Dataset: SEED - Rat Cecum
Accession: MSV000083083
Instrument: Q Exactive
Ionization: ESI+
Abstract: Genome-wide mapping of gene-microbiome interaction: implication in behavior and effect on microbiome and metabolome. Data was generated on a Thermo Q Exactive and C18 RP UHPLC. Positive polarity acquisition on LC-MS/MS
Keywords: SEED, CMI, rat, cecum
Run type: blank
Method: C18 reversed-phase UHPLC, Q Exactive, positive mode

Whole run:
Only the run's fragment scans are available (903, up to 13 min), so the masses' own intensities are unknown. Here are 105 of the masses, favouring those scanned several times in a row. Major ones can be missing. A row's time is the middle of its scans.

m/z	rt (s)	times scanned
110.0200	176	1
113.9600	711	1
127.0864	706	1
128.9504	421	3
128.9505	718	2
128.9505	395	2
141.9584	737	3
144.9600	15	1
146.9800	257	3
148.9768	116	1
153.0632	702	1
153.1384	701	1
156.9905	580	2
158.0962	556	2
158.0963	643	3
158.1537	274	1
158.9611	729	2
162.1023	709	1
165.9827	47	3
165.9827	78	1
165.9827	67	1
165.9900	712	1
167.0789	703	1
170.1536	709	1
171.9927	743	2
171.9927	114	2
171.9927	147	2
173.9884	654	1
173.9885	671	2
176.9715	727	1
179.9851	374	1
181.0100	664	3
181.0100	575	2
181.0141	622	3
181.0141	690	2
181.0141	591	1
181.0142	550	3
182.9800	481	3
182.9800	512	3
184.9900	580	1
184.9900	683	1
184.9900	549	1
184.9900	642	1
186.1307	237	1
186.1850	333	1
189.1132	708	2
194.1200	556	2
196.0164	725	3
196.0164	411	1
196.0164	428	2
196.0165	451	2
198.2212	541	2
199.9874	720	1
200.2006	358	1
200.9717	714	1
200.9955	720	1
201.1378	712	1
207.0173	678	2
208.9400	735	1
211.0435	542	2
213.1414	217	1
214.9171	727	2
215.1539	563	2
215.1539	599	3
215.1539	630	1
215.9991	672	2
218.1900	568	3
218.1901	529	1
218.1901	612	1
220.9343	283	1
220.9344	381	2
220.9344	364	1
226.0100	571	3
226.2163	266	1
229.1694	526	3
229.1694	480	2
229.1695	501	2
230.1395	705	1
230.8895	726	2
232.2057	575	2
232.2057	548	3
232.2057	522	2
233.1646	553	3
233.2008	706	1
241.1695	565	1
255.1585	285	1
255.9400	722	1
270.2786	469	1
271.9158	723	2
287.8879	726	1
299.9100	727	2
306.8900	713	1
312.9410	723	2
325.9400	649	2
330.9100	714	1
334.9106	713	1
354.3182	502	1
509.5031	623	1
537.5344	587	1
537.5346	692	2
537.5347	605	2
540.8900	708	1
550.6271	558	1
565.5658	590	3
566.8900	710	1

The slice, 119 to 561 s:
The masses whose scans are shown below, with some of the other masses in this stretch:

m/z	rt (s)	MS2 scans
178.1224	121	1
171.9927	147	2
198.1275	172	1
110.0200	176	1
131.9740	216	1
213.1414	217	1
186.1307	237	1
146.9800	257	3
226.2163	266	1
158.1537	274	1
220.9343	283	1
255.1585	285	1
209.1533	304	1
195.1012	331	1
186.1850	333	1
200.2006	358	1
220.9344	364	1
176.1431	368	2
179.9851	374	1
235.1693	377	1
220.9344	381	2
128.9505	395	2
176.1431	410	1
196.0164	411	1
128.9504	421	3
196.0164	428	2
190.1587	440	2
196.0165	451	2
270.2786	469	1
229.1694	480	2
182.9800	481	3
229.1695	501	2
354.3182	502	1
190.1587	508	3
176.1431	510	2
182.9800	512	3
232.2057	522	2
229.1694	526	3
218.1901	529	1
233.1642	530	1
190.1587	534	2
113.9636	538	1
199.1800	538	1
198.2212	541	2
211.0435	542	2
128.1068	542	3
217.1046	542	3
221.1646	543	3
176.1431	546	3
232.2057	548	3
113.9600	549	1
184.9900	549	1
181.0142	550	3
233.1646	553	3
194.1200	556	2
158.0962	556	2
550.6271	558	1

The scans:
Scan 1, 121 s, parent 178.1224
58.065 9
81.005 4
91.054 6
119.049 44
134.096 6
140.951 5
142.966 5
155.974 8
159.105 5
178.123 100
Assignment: Composition C11H16NO+; not identified further. Confidence 1.00.
Fragment ions:
- 58.065 C3H8N+
- 91.054 C7H7+ (C4H9NO lost)
- 119.049 C8H7O+ (C3H9N lost)
- 134.096 C9H12N+ (C2H4O lost)
- 159.105 C11H13N+•
- 178.123 precursor
Candidates for C11H16NO [M]+, with the chance of each:
- trimethyl(phenacyl)azanium, C[N+](C)(C)CC(=O)c1ccccc1 (23%)
- (3-formylphenyl)methyl-trimethylazanium, C[N+](C)(C)Cc1cccc(C=O)c1 (18%)
- (2-formylphenyl)methyl-trimethylazanium, C[N+](C)(C)Cc1ccccc1C=O (17%)
- (4-formylphenyl)methyl-trimethylazanium, C[N+](C)(C)Cc1ccc(C=O)cc1 (4%)
- other (38%)

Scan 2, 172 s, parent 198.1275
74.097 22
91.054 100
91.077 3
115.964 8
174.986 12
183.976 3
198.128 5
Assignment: Composition C14H16N+; not identified further. Confidence 1.00. Likely class: Benzene and substituted derivatives.
Fragment ions:
- 91.054 C7H7+
- 198.128 precursor

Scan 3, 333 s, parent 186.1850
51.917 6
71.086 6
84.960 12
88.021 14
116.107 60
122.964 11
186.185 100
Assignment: Likely formula C11H23NO ([M+H]+, ion C11H24NO+). Confidence 0.98.
Fragment ions:
- 71.086 C5H11+
- 116.107 C6H14NO+ (C5H10 lost)
- 186.185 precursor
Candidates for C11H23NO [M+H]+, with the chance of each:
- CCC(C)CNC(=O)C(C)C(C)C (in silico) (12%)
- N-[(2S)-2-methylbutyl]hexanamide, CCCCCC(=O)NCC(C)CC (8%)
- 3-methyl-N-(2-methylbutyl)pentanamide, CCC(C)CNC(=O)CC(C)CC (8%)
- N-pentylhexanamide, CCCCCNC(=O)CCCCC (7%)
- other (65%)

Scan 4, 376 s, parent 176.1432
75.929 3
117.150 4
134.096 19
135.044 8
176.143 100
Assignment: Composition C12H18N+; not identified further. Confidence 0.97.
Fragment ions:
- 134.096 C9H12N+ (C3H6 lost)
- 176.143 precursor

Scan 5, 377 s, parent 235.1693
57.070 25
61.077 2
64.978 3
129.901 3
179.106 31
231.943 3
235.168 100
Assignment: Likely formula C15H22O2 ([M+H]+, ion C15H23O2+). Confidence 0.95.
Fragment ions:
- 57.070 C4H9+
- 179.106 C11H15O2+ (C4H8 lost)
- 235.168 precursor
Candidates for C15H22O2 [M+H]+, with the chance of each:
- 3,5-Ditert-butyl-4-hydroxybenzaldehyde, CC(C)(C)c1cc(C=O)cc(C(C)(C)C)c1O (45%)
- 3,5-Di-tert-butylsalicylaldehyde, CC(C)(C)c1cc(C=O)c(O)c(C(C)(C)C)c1 (9%)
- 1-(4-butoxyphenyl)pentan-1-one, CCCCOc1ccc(C(=O)CCCC)cc1 (5%)
- other (41%)

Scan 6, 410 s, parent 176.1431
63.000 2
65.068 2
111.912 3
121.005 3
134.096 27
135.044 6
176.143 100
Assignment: Composition C12H18N+; not identified further. Confidence 0.94.
Fragment ions:
- 134.096 C9H12N+ (C3H6 lost)
- 176.143 precursor

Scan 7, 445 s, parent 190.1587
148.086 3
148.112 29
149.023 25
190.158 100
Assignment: Composition C13H20N+; not identified further. Confidence 1.00.
Fragment ions:
- 148.112 C10H14N+ (C3H6 lost)
- 190.158 precursor
Candidates for C13H19N [M+H]+, with the chance of each:
- 3,3-dimethyl-6-propan-2-yl-1,2-dihydroindole, CC(C)c1ccc2c(c1)NCC2(C)C (4%)
- 2-methyl-8-propan-2-yl-1,2,3,4-tetrahydroquinoline, CC1CCc2cccc(C(C)C)c2N1 (4%)
- 3,3-dimethyl-7-propan-2-yl-1,2-dihydroindole, CC(C)c1cccc2c1NCC2(C)C (4%)
- other (88%)

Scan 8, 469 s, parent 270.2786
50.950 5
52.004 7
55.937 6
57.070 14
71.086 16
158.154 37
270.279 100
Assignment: Likely formula C17H35NO ([M+H]+, ion C17H36NO+). Confidence 0.95.
Fragment ions:
- 57.070 C4H9+
- 71.086 C5H11+
- 158.154 C9H20NO+
- 270.279 precursor
Candidates for C17H35NO [M+H]+, with the chance of each:
- N,N-bis(2-ethylhexyl)formamide, CCCCC(CC)CN(C=O)CC(CC)CCCC (28%)
- N,N-dioctylformamide, CCCCCCCCN(C=O)CCCCCCCC (6%)
- N-octylnonanamide, CCCCCCCCNC(=O)CCCCCCCC (4%)
- other (62%)

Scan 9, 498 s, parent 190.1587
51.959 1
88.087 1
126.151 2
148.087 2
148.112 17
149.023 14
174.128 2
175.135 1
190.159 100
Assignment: Composition C13H20N+; not identified further. Confidence 1.00.
Fragment ions:
- 148.112 C10H14N+ (C3H6 lost)
- 174.128 C12H16N+ (CH4 lost)
- 190.159 precursor
Candidates for C13H19N [M+H]+, with the chance of each:
- 3,3-dimethyl-6-propan-2-yl-1,2-dihydroindole, CC(C)c1ccc2c(c1)NCC2(C)C (4%)
- 2-methyl-8-propan-2-yl-1,2,3,4-tetrahydroquinoline, CC1CCc2cccc(C(C)C)c2N1 (4%)
- 3,3-dimethyl-7-propan-2-yl-1,2-dihydroindole, CC(C)c1cccc2c1NCC2(C)C (4%)
- other (88%)

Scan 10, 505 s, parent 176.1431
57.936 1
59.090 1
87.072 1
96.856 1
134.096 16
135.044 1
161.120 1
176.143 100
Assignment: Composition C12H18N+; not identified further. Confidence 0.99.
Fragment ions:
- 134.096 C9H12N+ (C3H6 lost)
- 176.143 precursor

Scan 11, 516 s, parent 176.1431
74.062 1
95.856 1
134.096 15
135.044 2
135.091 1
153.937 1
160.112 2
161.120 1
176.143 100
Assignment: Composition C12H18N+; not identified further. Confidence 1.00.
Fragment ions:
- 134.096 C9H12N+ (C3H6 lost)
- 160.112 C11H14N+ (CH4 lost)
- 176.143 precursor

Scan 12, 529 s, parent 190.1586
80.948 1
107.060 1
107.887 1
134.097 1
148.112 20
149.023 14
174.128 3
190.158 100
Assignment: Composition C13H20N+; not identified further. Confidence 1.00.
Fragment ions:
- 134.097 C9H12N+ (C4H8 lost)
- 148.112 C10H14N+ (C3H6 lost)
- 174.128 C12H16N+ (CH4 lost)
- 190.158 precursor

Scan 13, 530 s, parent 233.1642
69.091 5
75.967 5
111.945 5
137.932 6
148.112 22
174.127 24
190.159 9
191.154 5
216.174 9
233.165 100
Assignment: Composition C14H21N2O+; not identified further. Confidence 0.99.
Fragment ions:
- 148.112 C10H14N+ (C4H7NO lost)
- 174.127 C12H16N+ (C2H5NO lost)
- 190.159 C13H20N+ (HNCO lost)
- 191.154 C12H19N2+ (C2H2O lost)
- 233.165 precursor

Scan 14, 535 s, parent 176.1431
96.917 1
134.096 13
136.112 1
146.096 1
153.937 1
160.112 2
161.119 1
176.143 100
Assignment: Composition C12H18N+; not identified further. Confidence 1.00.
Fragment ions:
- 134.096 C9H12N+ (C3H6 lost)
- 136.112 C9H14N+ (C3H4 lost)
- 146.096 C10H12N+ (C2H6 lost)
- 160.112 C11H14N+ (CH4 lost)
- 176.143 precursor

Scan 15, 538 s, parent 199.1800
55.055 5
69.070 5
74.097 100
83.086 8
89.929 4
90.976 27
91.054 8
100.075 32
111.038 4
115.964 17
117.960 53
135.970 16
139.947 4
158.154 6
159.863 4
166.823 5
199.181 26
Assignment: Likely formula C11H22N2O ([M+H]+, ion C11H23N2O+). Confidence 0.93. Likely class: Organic carbonic acids and derivatives.
Fragment ions:
- 55.055 C4H7+
- 69.070 C5H9+
- 74.097 C4H12N+
- 83.086 C6H11+
- 91.054 C7H7+
- 100.075 C5H10NO+ (C6H13N lost)
- 158.154 C9H20NO+ (C2H3N lost)
- 199.181 precursor
Candidates for C11H22N2O [M+H]+, with the chance of each:
- 3-cyclohexyl-1,1-diethylurea, CCN(CC)C(=O)NC1CCCCC1 (38%)
- other (62%)

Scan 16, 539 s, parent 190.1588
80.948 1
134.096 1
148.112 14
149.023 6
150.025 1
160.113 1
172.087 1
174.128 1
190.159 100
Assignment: Composition C13H20N+; not identified further. Confidence 1.00.
Fragment ions:
- 134.096 C9H12N+ (C4H8 lost)
- 148.112 C10H14N+ (C3H6 lost)
- 160.113 C11H14N+ (C2H6 lost)
- 174.128 C12H16N+ (CH4 lost)
- 190.159 precursor

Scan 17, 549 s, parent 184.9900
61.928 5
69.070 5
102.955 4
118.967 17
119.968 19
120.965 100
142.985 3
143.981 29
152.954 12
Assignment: Likely inorganic or metal-containing ion. Confidence 0.80.

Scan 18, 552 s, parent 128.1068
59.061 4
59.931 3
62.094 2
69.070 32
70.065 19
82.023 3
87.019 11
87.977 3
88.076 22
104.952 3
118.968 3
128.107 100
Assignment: Composition C7H14NO+; not identified further. Confidence 0.99.
Fragment ions:
- 69.070 C5H9+ (C2H5NO lost)
- 70.065 C4H8N+ (C3H6O lost)
- 88.076 C4H10NO+ (C3H4 lost)
- 128.107 precursor
Candidates for C7H13NO [M+H]+, with the chance of each:
- 1-acetylpiperidine, CC(=O)N1CCCCC1 (13%)
- other (87%)

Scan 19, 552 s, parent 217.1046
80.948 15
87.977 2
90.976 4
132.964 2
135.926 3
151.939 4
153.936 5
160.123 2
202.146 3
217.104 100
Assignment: Likely inorganic or metal-containing ion. Confidence 0.80.

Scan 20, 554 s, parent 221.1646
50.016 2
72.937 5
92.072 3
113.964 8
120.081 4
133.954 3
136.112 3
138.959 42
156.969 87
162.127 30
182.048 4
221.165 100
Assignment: Likely inorganic or metal-containing ion. Confidence 0.80.

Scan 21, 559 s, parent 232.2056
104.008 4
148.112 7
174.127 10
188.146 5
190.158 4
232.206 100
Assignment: Likely formula C16H25N ([M+H]+, ion C16H26N+). Confidence 0.72.
Fragment ions:
- 148.112 C10H14N+ (C6H12 lost)
- 174.127 C12H16N+ (C4H10 lost)
- 190.158 C13H20N+ (C3H6 lost)
- 232.206 precursor

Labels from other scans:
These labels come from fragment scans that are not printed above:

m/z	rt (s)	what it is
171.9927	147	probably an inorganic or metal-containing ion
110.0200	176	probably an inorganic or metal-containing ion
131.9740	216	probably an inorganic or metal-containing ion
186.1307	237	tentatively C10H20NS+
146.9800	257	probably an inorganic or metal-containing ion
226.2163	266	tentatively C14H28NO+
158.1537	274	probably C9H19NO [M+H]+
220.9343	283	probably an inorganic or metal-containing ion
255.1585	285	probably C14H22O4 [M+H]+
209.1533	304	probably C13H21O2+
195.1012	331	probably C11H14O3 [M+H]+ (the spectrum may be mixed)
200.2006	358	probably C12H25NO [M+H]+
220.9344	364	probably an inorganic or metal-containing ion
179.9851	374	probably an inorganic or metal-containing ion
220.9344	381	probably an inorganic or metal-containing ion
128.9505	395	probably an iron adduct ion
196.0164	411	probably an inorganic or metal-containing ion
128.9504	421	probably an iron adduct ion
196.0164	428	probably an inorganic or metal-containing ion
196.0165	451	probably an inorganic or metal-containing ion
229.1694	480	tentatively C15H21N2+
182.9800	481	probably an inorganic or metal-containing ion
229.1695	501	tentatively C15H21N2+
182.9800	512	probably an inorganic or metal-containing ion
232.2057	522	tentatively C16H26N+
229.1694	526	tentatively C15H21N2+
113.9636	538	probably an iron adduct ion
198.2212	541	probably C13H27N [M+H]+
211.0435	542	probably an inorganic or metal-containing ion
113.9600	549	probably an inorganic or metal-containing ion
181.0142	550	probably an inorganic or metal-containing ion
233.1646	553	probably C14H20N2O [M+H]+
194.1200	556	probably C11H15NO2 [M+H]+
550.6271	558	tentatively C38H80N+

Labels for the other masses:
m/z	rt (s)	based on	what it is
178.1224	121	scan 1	C11H16NO+
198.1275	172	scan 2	C14H16N+
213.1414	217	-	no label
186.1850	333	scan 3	probably C11H23NO [M+H]+
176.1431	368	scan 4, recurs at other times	C12H18N+ (perhaps background, or a peak's tail)
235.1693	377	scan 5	probably C15H22O2 [M+H]+
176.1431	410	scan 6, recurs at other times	C12H18N+ (perhaps background, or a peak's tail)
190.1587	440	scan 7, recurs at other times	C13H20N+ (perhaps background, or a peak's tail)
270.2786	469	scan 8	probably C17H35NO [M+H]+
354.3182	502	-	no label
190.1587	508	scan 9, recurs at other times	C13H20N+ (perhaps background, or a peak's tail)
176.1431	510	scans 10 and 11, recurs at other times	C12H18N+ (perhaps background, or a peak's tail)
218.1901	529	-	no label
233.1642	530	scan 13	C14H21N2O+
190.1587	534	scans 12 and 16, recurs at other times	C13H20N+ (perhaps background, or a peak's tail)
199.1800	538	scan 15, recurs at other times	probably C11H22N2O [M+H]+ (perhaps background, or a peak's tail)
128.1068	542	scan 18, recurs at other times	C7H14NO+ (perhaps background, or a peak's tail)
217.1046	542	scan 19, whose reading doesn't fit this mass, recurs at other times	no label (perhaps background, or a peak's tail)
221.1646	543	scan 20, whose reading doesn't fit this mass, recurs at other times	no label (perhaps background, or a peak's tail)
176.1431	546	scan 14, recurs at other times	C12H18N+ (perhaps background, or a peak's tail)
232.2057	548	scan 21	probably C16H25N [M+H]+
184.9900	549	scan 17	probably an inorganic or metal-containing ion
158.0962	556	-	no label